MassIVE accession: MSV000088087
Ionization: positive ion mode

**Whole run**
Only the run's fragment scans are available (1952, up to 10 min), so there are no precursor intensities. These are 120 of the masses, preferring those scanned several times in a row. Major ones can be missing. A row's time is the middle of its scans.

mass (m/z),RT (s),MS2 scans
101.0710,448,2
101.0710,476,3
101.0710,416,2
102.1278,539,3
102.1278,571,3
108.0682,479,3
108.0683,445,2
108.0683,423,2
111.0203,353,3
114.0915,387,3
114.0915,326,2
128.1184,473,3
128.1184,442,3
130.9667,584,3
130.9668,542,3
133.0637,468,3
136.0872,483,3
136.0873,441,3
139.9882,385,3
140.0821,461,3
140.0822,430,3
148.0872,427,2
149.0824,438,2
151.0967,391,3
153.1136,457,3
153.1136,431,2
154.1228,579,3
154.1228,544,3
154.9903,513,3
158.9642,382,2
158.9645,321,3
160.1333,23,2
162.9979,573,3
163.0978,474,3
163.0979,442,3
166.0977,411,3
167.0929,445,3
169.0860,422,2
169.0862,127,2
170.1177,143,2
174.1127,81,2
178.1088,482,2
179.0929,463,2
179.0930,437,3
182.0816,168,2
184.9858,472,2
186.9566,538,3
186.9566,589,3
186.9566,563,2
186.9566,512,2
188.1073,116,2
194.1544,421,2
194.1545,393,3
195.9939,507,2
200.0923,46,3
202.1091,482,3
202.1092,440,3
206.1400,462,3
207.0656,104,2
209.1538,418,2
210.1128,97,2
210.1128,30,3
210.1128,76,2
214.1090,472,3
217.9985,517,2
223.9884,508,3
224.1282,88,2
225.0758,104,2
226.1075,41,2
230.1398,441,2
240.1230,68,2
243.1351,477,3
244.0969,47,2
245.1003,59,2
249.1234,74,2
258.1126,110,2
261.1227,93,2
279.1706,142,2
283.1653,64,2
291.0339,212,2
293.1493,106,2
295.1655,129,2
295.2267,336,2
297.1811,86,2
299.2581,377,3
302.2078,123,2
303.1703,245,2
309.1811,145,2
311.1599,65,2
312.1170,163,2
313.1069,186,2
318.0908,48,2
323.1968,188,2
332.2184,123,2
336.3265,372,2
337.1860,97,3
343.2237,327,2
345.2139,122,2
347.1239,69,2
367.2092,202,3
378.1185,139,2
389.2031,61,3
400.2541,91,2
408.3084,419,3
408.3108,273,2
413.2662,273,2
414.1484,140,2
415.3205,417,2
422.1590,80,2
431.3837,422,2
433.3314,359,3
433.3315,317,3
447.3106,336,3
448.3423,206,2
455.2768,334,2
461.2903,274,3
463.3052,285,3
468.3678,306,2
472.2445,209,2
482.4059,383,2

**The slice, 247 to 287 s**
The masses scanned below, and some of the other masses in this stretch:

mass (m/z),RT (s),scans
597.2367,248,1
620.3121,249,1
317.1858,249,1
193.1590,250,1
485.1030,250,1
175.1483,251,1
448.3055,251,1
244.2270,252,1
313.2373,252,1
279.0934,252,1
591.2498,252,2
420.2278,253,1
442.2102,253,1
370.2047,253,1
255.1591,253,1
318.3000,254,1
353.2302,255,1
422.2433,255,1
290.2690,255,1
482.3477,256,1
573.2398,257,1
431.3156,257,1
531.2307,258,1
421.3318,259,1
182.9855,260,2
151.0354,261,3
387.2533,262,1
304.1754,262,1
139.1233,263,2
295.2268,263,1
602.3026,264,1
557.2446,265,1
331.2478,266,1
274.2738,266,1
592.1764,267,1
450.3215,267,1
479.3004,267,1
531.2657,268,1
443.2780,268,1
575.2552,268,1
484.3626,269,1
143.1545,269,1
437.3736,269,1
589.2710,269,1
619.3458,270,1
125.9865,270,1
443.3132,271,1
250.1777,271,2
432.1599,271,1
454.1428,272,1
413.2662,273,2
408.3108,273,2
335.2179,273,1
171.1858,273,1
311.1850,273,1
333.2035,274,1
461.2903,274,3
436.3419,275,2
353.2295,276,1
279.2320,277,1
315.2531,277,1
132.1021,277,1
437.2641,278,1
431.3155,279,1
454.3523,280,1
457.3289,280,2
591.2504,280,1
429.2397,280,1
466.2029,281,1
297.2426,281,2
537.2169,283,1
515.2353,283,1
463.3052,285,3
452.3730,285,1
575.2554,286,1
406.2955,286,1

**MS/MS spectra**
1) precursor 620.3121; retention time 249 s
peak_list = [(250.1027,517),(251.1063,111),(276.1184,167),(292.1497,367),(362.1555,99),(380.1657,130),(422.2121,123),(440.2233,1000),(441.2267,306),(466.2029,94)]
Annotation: Likely formula C35H39FN2O6 ([M+NH4]+, ion C35H43FN3O6+). Confidence 0.93. Likely class: Pyrroles.
Annotated peaks:
- 250.1027 = C17H13FN+
- 276.1184 = C19H15FN+
- 292.1497 = C20H19FN+
- 362.1555 = C23H21FNO2+
- 466.2029 = C27H29FNO5+
Chance of each structure for C35H39FN2O6 [M+NH4]+:
- CC(C)c1c(C(=O)Nc2ccc(CCO)cc2)c(-c2ccccc2)c(-c2ccc(F)cc2)n1CCC(O)CC(O)CC(=O)O, p=0.29
- CCOc1ccc(NC(=O)c2c(-c3ccccc3)c(-c3ccc(F)cc3)n(CCC(O)CC(O)CC(=O)O)c2C(C)C)cc1, p=0.22
- CC(C)c1c(C(=O)Nc2ccc(C(C)O)cc2)c(-c2ccccc2)c(-c2ccc(F)cc2)n1CCC(O)CC(O)CC(=O)O, p=0.10
- other, p=0.39

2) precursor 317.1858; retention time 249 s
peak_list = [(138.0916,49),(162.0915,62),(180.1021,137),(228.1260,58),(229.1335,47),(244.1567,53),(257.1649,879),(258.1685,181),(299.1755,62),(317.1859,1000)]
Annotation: Likely formula C18H24N2O3 ([M+H]+, ion C18H25N2O3+). Confidence 0.97. Likely class: Tetrapyrroles and derivatives.
Annotated peaks:
- 138.0916 = C8H12NO+
- 162.0915 = C10H12NO+
- 180.1021 = C10H14NO2+
- 229.1335 = C14H17N2O+
- 257.1649 = C16H21N2O+
- 299.1755 = C18H23N2O2+
- 317.1859 = C18H25N2O3+ (precursor)

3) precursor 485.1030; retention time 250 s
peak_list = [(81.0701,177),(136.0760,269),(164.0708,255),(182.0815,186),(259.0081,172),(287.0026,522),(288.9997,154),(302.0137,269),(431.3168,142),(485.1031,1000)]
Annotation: Low-mass fragments fit 136.0760 C8H10NO+, 81.0701 C6H9+. No confident formula. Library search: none.

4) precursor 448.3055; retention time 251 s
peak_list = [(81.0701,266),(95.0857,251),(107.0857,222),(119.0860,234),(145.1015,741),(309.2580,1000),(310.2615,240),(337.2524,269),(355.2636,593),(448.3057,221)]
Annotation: Composition C26H42NO5+; not identified further. Confidence 1.00.
Annotated peaks:
- 81.0701 = C6H9+
- 95.0857 = C7H11+
- 107.0857 = C8H11+
- 119.0860 = C9H11+
- 145.1015 = C11H13+
- 309.2580 = C23H33+
- 337.2524 = C24H33O+
- 355.2636 = C24H35O2+
- 448.3057 = C26H42NO5+ (precursor)

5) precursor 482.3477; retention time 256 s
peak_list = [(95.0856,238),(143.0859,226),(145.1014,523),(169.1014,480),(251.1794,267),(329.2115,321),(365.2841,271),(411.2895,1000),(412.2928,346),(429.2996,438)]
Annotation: Likely formula C27H44O6 ([M+NH4]+, ion C27H48NO6+). Confidence 0.93. Likely class: Steroids and steroid derivatives.
Annotated peaks:
- 95.0856 = C7H11+
- 143.0859 = C11H11+
- 145.1014 = C11H13+
- 169.1014 = C13H13+
- 251.1794 = C19H23+
- 365.2841 = C26H37O+
- 411.2895 = C27H39O3+
- 429.2996 = C27H41O4+
Chance of each structure for C27H44O6 [M+NH4]+:
- Ecdysone, CC(C(O)CCC(C)(C)O)C1CCC2(O)C3=CC(=O)C4CC(O)C(O)CC4(C)C3CCC12C, p=0.15
- Ponasterone A, CC(C)CCC(O)C(C)(O)C1CCC2(O)C3=CC(=O)C4CC(O)C(O)CC4(C)C3CCC12C, p=0.08
- CC(=CCCC(C)C1CCC2C3C(O)CC4CC(O)CC(O)C4(C)C3CC(O)C12C)C(=O)O, p=0.03
- other, p=0.74

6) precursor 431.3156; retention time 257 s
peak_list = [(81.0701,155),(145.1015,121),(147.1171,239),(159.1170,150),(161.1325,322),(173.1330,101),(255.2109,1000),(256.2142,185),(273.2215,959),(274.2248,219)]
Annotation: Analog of Tigogenin (CC1CCC2(OC1)OC1CC3C4CCC5CC(O)CCC5(C)C4CCC3(C)C1C2C); mass difference +13.9793, +O -H2. Formula C27H42O4, [M+H]+. The formula is firmer than the structure.
Annotated peaks:
- 81.0701 = C6H9+
- 145.1015 = C11H13+
- 147.1171 = C11H15+
- 159.1170 = C12H15+
- 161.1325 = C12H17+
- 173.1330 = C13H17+
- 255.2109 = C19H27+
- 273.2215 = C19H29O+

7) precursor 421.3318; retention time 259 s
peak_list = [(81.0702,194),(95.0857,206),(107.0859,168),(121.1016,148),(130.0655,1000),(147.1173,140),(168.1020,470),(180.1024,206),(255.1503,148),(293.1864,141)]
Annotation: Tentative composition C26H45O4+. Some main peaks are unassigned, so the spectrum may be mixed.

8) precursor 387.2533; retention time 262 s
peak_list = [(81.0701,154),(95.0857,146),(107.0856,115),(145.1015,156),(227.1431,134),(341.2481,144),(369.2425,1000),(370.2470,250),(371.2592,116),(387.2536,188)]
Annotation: Composition C24H35O4+; not identified further. Confidence 0.99. Likely class: Steroids and steroid derivatives.
Annotated peaks:
- 81.0701 = C6H9+
- 95.0857 = C7H11+
- 107.0856 = C8H11+
- 145.1015 = C11H13+
- 227.1431 = C16H19O+
- 341.2481 = C23H33O2+
- 369.2425 = C24H33O3+
- 387.2536 = C24H35O4+ (precursor)

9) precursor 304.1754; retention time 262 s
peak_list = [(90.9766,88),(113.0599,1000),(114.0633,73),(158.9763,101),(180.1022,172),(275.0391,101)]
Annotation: Likely formula C14H22O6 ([M+NH4]+, ion C14H26NO6+). Confidence 0.95. Likely class: Carboxylic acids and derivatives.
Annotated peaks:
- 113.0599 = C6H9O2+
Chance of each structure for C14H22O6 [M+NH4]+:
- C=C(C)C(=O)OCCOCCOCCOC(=O)C(=C)C, p=0.51
- C=C(C)C(=O)OC(C)OC(C)OC(C)OC(=O)C(=C)C, p=0.03
- other, p=0.46

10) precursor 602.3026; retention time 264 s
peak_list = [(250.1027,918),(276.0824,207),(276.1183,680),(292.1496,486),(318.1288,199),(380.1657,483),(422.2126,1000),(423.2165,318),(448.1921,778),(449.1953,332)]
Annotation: [M+H]+ of C35H40FN3O5; a weak lead is CNCc1cccc(NC(=O)c2c(-c3ccccc3)c(-c3ccc(F)cc3)n(CCC(O)CC(O)CC(=O)O)c2C(C)C)c1 or something close to it. Confidence 0.52. Likely class: Pyrroles.
Annotated peaks:
- 250.1027 = C17H13FN+
- 276.0824 = C18H11FNO+
- 276.1183 = C19H15FN+
- 292.1496 = C20H19FN+
- 448.1921 = C27H27FNO4+

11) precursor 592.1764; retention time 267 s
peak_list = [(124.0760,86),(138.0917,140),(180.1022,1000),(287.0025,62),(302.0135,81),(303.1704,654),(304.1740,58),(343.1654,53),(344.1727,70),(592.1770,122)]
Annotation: Low-mass fragments fit 138.0917 C8H12NO+, 124.0760 C7H10NO+. No confident formula. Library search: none.

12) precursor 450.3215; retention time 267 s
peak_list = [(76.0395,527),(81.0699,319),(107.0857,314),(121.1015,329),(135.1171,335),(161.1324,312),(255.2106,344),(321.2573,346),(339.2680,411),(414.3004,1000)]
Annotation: glycodeoxycholic acid, CC(CCC(=O)NCC(=O)O)C1CCC2C3CCC4CC(O)CCC4(C)C3CC(O)C12C or a close isomer (C26H43NO5, [M+H]+). Confidence 1.00. Likely class: Steroids and steroid derivatives.
Annotated peaks:
- 76.0395 = C2H6NO2+
- 81.0699 = C6H9+
- 107.0857 = C8H11+
- 121.1015 = C9H13+
- 135.1171 = C10H15+
- 161.1324 = C12H17+
- 255.2106 = C19H27+
- 321.2573 = C24H33+
- 339.2680 = C24H35O+
- 414.3004 = C26H40NO3+
Chance of each structure for C26H43NO5 [M+H]+:
- glycodeoxycholic acid, CC(CCC(=O)NCC(=O)O)C1CCC2C3CCC4CC(O)CCC4(C)C3CC(O)C12C, p=0.42
- Glycoursodeoxycholic acid, CC(CCC(=O)NCC(=O)O)C1CCC2C3C(O)CC4CC(O)CCC4(C)C3CCC12C, p=0.08
- other, p=0.50

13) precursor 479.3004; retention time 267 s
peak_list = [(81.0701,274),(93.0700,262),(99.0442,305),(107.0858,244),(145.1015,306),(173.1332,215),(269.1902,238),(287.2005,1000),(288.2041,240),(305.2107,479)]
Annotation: Likely formula C27H42O7 ([M+H]+, ion C27H43O7+). Confidence 0.85. Likely class: Steroids and steroid derivatives.
Annotated peaks:
- 81.0701 = C6H9+
- 93.0700 = C7H9+
- 99.0442 = C5H7O2+
- 107.0858 = C8H11+
- 145.1015 = C11H13+
- 173.1332 = C13H17+
- 269.1902 = C19H25O+
- 287.2005 = C19H27O2+
- 305.2107 = C19H29O3+

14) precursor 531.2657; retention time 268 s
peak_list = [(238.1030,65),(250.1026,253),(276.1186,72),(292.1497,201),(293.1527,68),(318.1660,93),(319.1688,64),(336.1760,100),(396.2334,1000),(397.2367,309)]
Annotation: Likely formula C32H35FN2O4 ([M+H]+, ion C32H36FN2O4+). Confidence 0.90. Likely class: Pyrroles.
Annotated peaks:
- 238.1030 = C16H13FN+
- 250.1026 = C17H13FN+
- 276.1186 = C19H15FN+
- 292.1497 = C20H19FN+
- 318.1660 = C22H21FN+
- 319.1688 = C22H23O2+
Chance of each structure for C32H35FN2O4 [M+H]+:
- CC(O)CC(O)CCn1c(-c2ccc(F)cc2)c(-c2ccccc2)c(C(=O)Nc2ccc(O)cc2)c1C(C)C (in silico), p=0.13
- CC(O)CC(O)CCn1c(-c2ccc(F)cc2)c(-c2ccccc2)c(C(=O)Nc2ccccc2O)c1C(C)C (in silico), p=0.07
- other, p=0.80

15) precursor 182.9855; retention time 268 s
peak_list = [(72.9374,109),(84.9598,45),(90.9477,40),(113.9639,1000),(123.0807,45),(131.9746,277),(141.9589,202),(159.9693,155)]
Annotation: Likely inorganic or metal-containing ion. Confidence 0.80.

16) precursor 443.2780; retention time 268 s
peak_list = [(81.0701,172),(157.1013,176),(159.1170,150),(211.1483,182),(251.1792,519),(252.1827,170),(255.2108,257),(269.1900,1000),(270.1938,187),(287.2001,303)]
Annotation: Composition C27H39O5+; not identified further. Confidence 1.00.
Annotated peaks:
- 81.0701 = C6H9+
- 157.1013 = C12H13+
- 159.1170 = C12H15+
- 211.1483 = C16H19+
- 251.1792 = C19H23+
- 255.2108 = C19H27+
- 269.1900 = C19H25O+
- 287.2001 = C19H27O2+

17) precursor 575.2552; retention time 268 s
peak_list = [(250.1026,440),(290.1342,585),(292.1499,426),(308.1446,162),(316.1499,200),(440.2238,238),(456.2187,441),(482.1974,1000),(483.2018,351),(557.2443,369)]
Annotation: Likely formula C33H35FN2O6 ([M+H]+, ion C33H36FN2O6+). Confidence 0.98. Likely class: Pyrroles.
Annotated peaks:
- 250.1026 = C17H13FN+
- 290.1342 = C20H17FN+
- 292.1499 = C20H19FN+
- 316.1499 = C22H19FN+
- 557.2443 = C33H34FN2O5+
Chance of each structure for C33H35FN2O6 [M+H]+:
- CC(CO)c1c(C(=O)Nc2ccccc2)c(-c2ccccc2)c(-c2ccc(F)cc2)n1CCC(O)CC(O)CC(=O)O (in silico), p=0.11
- para-Hydroxyatorvastatin, CC(C)c1c(C(=O)Nc2ccc(O)cc2)c(-c2ccccc2)c(-c2ccc(F)cc2)n1CCC(O)CC(O)CC(=O)O, p=0.04
- CC(C)c1c(C(=O)Nc2ccccc2)c(-c2ccccc2)c(-c2ccc(F)cc2)n1CCC(O)C(O)C(O)CC(=O)O, p=0.04
- ortho-Hydroxyatorvastatin, CC(C)c1c(C(=O)Nc2ccccc2O)c(-c2ccccc2)c(-c2ccc(F)cc2)n1CCC(O)CC(O)CC(=O)O, p=0.04
- other, p=0.77

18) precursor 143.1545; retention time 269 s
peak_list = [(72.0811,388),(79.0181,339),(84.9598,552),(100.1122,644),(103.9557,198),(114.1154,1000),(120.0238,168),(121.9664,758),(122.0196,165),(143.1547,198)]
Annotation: Likely formula C8H18N2 ([M+H]+, ion C8H19N2+). Some main peaks are unassigned, so the spectrum may be mixed.

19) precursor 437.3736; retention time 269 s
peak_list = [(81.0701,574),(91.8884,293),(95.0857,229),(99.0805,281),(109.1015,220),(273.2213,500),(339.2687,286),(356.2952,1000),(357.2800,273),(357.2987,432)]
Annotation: Tentative composition C26H49N2O3+. Confidence 0.57.
Annotated peaks:
- 81.0701 = C6H9+
- 95.0857 = C7H11+
- 99.0805 = C6H11O+
- 109.1015 = C8H13+
- 356.2952 = C24H38NO+

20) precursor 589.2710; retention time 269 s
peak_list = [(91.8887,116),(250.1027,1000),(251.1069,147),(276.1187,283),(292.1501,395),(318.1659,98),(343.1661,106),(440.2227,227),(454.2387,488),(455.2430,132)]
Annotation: Likely formula C34H37FN2O6 ([M+H]+, ion C34H38FN2O6+). Confidence 0.96.
Annotated peaks:
- 250.1027 = C17H13FN+
- 276.1187 = C19H15FN+
- 292.1501 = C20H19FN+
- 318.1659 = C22H21FN+
Chance of each structure for C34H37FN2O6 [M+H]+:
- COC(=O)CC(O)CC(O)CCn1c(-c2ccc(F)cc2)c(-c2ccccc2)c(C(=O)Nc2ccc(O)cc2)c1C(C)C (in silico), p=0.06
- COC(=O)CC(O)CC(O)CCn1c(-c2ccc(F)cc2)c(-c2ccccc2)c(C(=O)Nc2ccccc2O)c1C(C)C (in silico), p=0.06
- other, p=0.88

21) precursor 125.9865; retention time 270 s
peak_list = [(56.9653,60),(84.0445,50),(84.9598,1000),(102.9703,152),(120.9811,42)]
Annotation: Probably not a sample metabolite as such: calcium adduct ion, CaC3H4NO2+. Confidence 0.65.

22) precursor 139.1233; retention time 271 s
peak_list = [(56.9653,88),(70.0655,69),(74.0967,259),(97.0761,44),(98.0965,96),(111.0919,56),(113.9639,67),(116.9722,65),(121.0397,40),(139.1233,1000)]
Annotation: Tentative composition C8H15N2+. This spectrum alone may not be enough to confirm it. Confidence 0.73.
Annotated peaks:
- 70.0655 = C4H8N+
- 74.0967 = C4H12N+
- 97.0761 = C5H9N2+
- 98.0965 = C6H12N+
- 111.0919 = C6H11N2+
- 139.1233 = C8H15N2+ (precursor)

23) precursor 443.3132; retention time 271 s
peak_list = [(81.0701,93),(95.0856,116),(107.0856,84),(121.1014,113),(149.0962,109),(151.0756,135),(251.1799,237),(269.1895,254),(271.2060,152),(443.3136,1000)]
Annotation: Low-mass fragments fit 151.0756 C9H11O2+, 149.0962 C10H13O+, 121.1014 C9H13+, 107.0856 C8H11+, 95.0856 C7H11+, 81.0701 C6H9+. Candidate ion formulas, none certain: C26H44NaO4+, score 0.26. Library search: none.

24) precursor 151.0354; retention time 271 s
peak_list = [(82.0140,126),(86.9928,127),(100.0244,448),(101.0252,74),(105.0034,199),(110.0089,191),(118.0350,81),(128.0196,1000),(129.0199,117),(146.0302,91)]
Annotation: Probably not a sample metabolite as such: magnesium adduct ion, MgC5H7N2O2+. Confidence 0.79.

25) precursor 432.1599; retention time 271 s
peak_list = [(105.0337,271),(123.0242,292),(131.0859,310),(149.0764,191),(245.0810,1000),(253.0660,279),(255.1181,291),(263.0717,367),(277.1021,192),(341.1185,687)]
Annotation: Tentative composition C26H23FNO4+. Confidence 0.78.
Annotated peaks:
- 105.0337 = C7H5O+
- 123.0242 = C7H4FO+
- 149.0764 = C10H10F+
- 245.0810 = C14H13O4+
- 263.0717 = C14H12FO4+

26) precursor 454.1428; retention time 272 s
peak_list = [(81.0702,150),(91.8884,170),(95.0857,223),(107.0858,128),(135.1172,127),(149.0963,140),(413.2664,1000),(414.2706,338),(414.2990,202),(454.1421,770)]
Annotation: Tentative composition C26H22FNNaO4+. Another ion of the same compound would help confirm this.

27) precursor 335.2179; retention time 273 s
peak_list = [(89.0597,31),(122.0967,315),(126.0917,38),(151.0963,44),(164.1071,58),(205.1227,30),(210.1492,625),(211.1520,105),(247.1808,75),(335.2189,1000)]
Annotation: Candidate ion formulas, none certain: C15H31N2O6+, score 0.58. Top candidate: [M+H]+ of C15H30N2O6. Under C15H31N2O6+: fragment formulas: 210.1492 C12H20NO2+, 205.1227 C13H17O2+, 164.1071 C10H14NO+, 151.0963 C6H15O4+, 126.0917 C7H12NO+, 122.0967 C8H12N+, 89.0597 C4H9O2+. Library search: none.

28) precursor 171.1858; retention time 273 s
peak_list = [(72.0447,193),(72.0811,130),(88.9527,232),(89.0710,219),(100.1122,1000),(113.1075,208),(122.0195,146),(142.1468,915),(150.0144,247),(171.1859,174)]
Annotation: Likely formula C10H22N2 ([M+H]+, ion C10H23N2+). Confidence 0.86.
Annotated peaks:
- 72.0811 = C4H10N+
- 100.1122 = C6H14N+
- 113.1075 = C6H13N2+
- 171.1859 = C10H23N2+ (precursor)
Chance of each structure for C10H22N2 [M+H]+:
- N,N,N',N'-tetraethylethene-1,2-diamine, CCN(C=CN(CC)CC)CC, p=0.14
- other, p=0.86

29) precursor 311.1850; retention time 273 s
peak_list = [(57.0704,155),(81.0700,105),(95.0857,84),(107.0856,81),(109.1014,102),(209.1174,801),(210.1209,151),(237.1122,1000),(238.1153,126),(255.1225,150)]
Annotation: Likely formula C17H26O5 ([M+H]+, ion C17H27O5+). Confidence 0.84.
Annotated peaks:
- 57.0704 = C4H9+
- 81.0700 = C6H9+
- 95.0857 = C7H11+
- 107.0856 = C8H11+
- 109.1014 = C8H13+
- 209.1174 = C12H17O3+
- 237.1122 = C13H17O4+
- 255.1225 = C13H19O5+

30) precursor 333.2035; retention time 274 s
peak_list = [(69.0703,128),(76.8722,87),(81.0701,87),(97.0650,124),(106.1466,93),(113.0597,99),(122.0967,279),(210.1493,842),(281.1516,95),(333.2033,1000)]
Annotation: Low-mass fragments fit 122.0967 C8H12N+, 113.0597 C6H9O2+, 97.0650 C6H9O+, 81.0701 C6H9+, 69.0703 C5H9+. No confident formula. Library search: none.

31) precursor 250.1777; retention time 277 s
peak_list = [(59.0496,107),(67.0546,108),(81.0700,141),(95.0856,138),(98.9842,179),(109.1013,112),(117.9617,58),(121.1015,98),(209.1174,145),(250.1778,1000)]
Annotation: Composition C13H25NNaO2+; not identified further. Another ion of the same compound would help confirm this. Confidence 0.98.
Annotated peaks:
- 59.0496 = C3H7O+
- 67.0546 = C5H7+
- 81.0700 = C6H9+
- 95.0856 = C7H11+
- 109.1013 = C8H13+
- 121.1015 = C9H13+
- 250.1778 = C13H25NNaO2+ (precursor)

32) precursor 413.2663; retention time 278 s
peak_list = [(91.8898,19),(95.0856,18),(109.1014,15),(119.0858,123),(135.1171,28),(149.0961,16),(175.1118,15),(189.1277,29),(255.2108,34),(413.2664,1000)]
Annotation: Tentative composition C24H38NaO4+. Confidence 0.86.
Annotated peaks:
- 95.0856 = C7H11+
- 109.1014 = C8H13+
- 119.0858 = C9H11+
- 135.1171 = C10H15+
- 149.0961 = C10H13O+
- 175.1118 = C12H15O+
- 189.1277 = C13H17O+
- 255.2108 = C19H27+
- 413.2664 = C24H38NaO4+ (precursor)
Chance of each structure for C24H38O4 [M+Na]+:
- Apocholic acid, CC(CCC(=O)O)C1CCC2=C3CCC4CC(O)CCC4(C)C3CC(O)C21C, p=0.25
- 3alpha,7beta-Dihydroxy-5beta-chol-22-en-24-oic Acid, CC(C=CC(=O)O)C1CCC2C3C(O)CC4CC(O)CCC4(C)C3CCC12C, p=0.04
- other, p=0.71

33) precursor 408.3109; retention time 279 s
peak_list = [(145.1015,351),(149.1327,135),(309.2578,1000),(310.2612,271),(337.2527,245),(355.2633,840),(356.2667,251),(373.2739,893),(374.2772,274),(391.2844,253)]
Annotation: Formula C24H38O4, ion [M+NH4]+. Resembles 12-Ketolithocholic acid (CC12C(=O)CC3C(CCC4CC(O)CCC43C)C1CCC2C(C)CCC(=O)O) but not peak for peak; possibly an isomer.
Annotated peaks:
- 145.1015 = C11H13+
- 149.1327 = C11H17+
- 309.2578 = C23H33+
- 337.2527 = C24H33O+
- 355.2633 = C24H35O2+
- 373.2739 = C24H37O3+
- 391.2844 = C24H39O4+

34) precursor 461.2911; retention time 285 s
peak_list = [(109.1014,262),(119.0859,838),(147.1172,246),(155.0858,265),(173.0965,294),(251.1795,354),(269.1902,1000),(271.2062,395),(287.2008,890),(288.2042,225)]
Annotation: Likely formula C27H40O6 ([M+H]+, ion C27H41O6+). Confidence 0.72.
Annotated peaks:
- 109.1014 = C8H13+
- 119.0859 = C9H11+
- 147.1172 = C11H15+
- 155.0858 = C12H11+
- 173.0965 = C12H13O+
- 251.1795 = C19H23+
- 269.1902 = C19H25O+
- 271.2062 = C19H27O+
- 287.2008 = C19H27O2+

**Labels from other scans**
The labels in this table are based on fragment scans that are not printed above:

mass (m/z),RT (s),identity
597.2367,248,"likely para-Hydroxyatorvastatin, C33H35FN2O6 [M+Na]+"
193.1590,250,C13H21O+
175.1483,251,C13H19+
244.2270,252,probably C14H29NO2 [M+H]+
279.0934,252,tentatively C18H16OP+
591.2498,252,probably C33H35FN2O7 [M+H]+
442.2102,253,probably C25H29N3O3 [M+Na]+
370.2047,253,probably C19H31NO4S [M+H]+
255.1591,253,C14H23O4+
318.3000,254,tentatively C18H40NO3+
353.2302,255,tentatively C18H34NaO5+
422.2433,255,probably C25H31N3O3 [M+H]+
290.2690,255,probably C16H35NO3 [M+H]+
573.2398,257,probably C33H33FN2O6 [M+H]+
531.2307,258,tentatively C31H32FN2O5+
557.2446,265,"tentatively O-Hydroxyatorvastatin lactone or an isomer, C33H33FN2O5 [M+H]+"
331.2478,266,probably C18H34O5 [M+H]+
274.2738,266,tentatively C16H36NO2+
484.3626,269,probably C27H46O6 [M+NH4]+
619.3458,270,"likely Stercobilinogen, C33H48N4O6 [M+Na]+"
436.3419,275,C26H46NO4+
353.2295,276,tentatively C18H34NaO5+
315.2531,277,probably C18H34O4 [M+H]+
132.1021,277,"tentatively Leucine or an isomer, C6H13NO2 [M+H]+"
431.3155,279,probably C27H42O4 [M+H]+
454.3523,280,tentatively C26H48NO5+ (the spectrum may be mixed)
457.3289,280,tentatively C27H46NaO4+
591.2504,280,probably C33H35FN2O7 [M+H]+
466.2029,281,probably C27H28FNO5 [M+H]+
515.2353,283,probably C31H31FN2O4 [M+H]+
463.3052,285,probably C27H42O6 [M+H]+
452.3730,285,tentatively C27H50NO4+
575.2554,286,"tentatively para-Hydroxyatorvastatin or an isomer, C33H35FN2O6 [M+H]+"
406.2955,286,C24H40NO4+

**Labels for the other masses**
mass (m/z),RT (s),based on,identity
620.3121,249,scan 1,probably C35H39FN2O6 [M+NH4]+
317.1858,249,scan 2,probably C18H24N2O3 [M+H]+
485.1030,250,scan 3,unlabelled
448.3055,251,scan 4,C26H42NO5+
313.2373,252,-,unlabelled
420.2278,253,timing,probably [M+H]+ of the molecule that gives 442.2102 (C25H29N3O3)
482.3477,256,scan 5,probably C27H44O6 [M+NH4]+
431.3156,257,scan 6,probably C27H42O4 [M+H]+
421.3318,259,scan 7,tentatively C26H45O4+ (the spectrum may be mixed)
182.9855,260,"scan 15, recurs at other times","probably an inorganic or metal-containing ion (perhaps background, or a peak's tail)"
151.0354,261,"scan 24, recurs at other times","probably a magnesium adduct ion (perhaps background, or a peak's tail)"
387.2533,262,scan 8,C24H35O4+
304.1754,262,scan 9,probably C14H22O6 [M+NH4]+
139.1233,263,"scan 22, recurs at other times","tentatively C8H15N2+ (perhaps background, or a peak's tail)"
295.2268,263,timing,probably [M+H-2H2O]+ of the molecule that gives 331.2478 (C18H34O5)
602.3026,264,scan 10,"tentatively CNCc1cccc(NC(=O)c2c(-c3ccccc3)c(-c3ccc(F)cc3)n(CCC(O)CC(O)CC(=O)O)c2C(C)C)c1 or an isomer, C35H40FN3O5 [M+H]+"
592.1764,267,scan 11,unlabelled
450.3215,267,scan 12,"glycodeoxycholic acid or an isomer, C26H43NO5 [M+H]+"
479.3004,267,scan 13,probably C27H42O7 [M+H]+
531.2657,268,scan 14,probably C32H35FN2O4 [M+H]+
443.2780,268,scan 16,C27H39O5+
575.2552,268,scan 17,probably C33H35FN2O6 [M+H]+
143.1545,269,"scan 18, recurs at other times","probably C8H18N2 [M+H]+ (the spectrum may be mixed) (perhaps background, or a peak's tail)"
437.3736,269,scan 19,tentatively C26H49N2O3+
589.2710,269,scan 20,probably C34H37FN2O6 [M+H]+
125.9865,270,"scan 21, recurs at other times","probably a calcium adduct ion (perhaps background, or a peak's tail)"
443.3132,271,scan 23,unlabelled
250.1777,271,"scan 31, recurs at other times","probably C13H25NNaO2+ (perhaps background, or a peak's tail)"
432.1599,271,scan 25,tentatively C26H23FNO4+
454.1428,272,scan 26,tentatively C26H22FNNaO4+
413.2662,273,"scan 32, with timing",probably [M+Na]+ of the molecule that gives 408.3108 (tentatively 12-Ketolithocholic acid or an isomer)
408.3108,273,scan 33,"tentatively 12-Ketolithocholic acid or an isomer, C24H38O4 [M+NH4]+"
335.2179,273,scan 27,unlabelled
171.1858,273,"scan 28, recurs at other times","probably C10H22N2 [M+H]+ (perhaps background, or a peak's tail)"
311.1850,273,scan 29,probably C17H26O5 [M+H]+
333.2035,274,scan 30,unlabelled
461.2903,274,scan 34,probably C27H40O6 [M+H]+
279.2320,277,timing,probably [M+H-2H2O]+ of the molecule that gives 315.2531 (C18H34O4)
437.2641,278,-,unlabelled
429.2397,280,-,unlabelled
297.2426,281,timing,probably [M+H-H2O]+ of the molecule that gives 315.2531 (C18H34O4)
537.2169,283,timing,probably [M+Na]+ of the molecule that gives 515.2353 (C31H31FN2O4)

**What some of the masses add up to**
- At 253 s, 2 masses probably come from one molecule, C25H29N3O3: 442.2102 [M+Na]+ and 420.2278 [M+H]+.
- At 266 s, 2 masses probably come from one molecule, C18H34O5: 331.2478 [M+H]+ and 295.2268 [M+H-2H2O]+.
- At 273 s, 2 masses probably come from one molecule, tentatively 12-Ketolithocholic acid or an isomer (C24H38O4): 408.3108 [M+NH4]+ and 413.2662 [M+Na]+.
- At 277 s, 3 masses probably come from one molecule, C18H34O4: 315.2531 [M+H]+, 297.2426 [M+H-H2O]+ and 279.2320 [M+H-2H2O]+.
- At 283 s, 2 masses probably come from one molecule, C31H31FN2O4: 515.2353 [M+H]+ and 537.2169 [M+Na]+.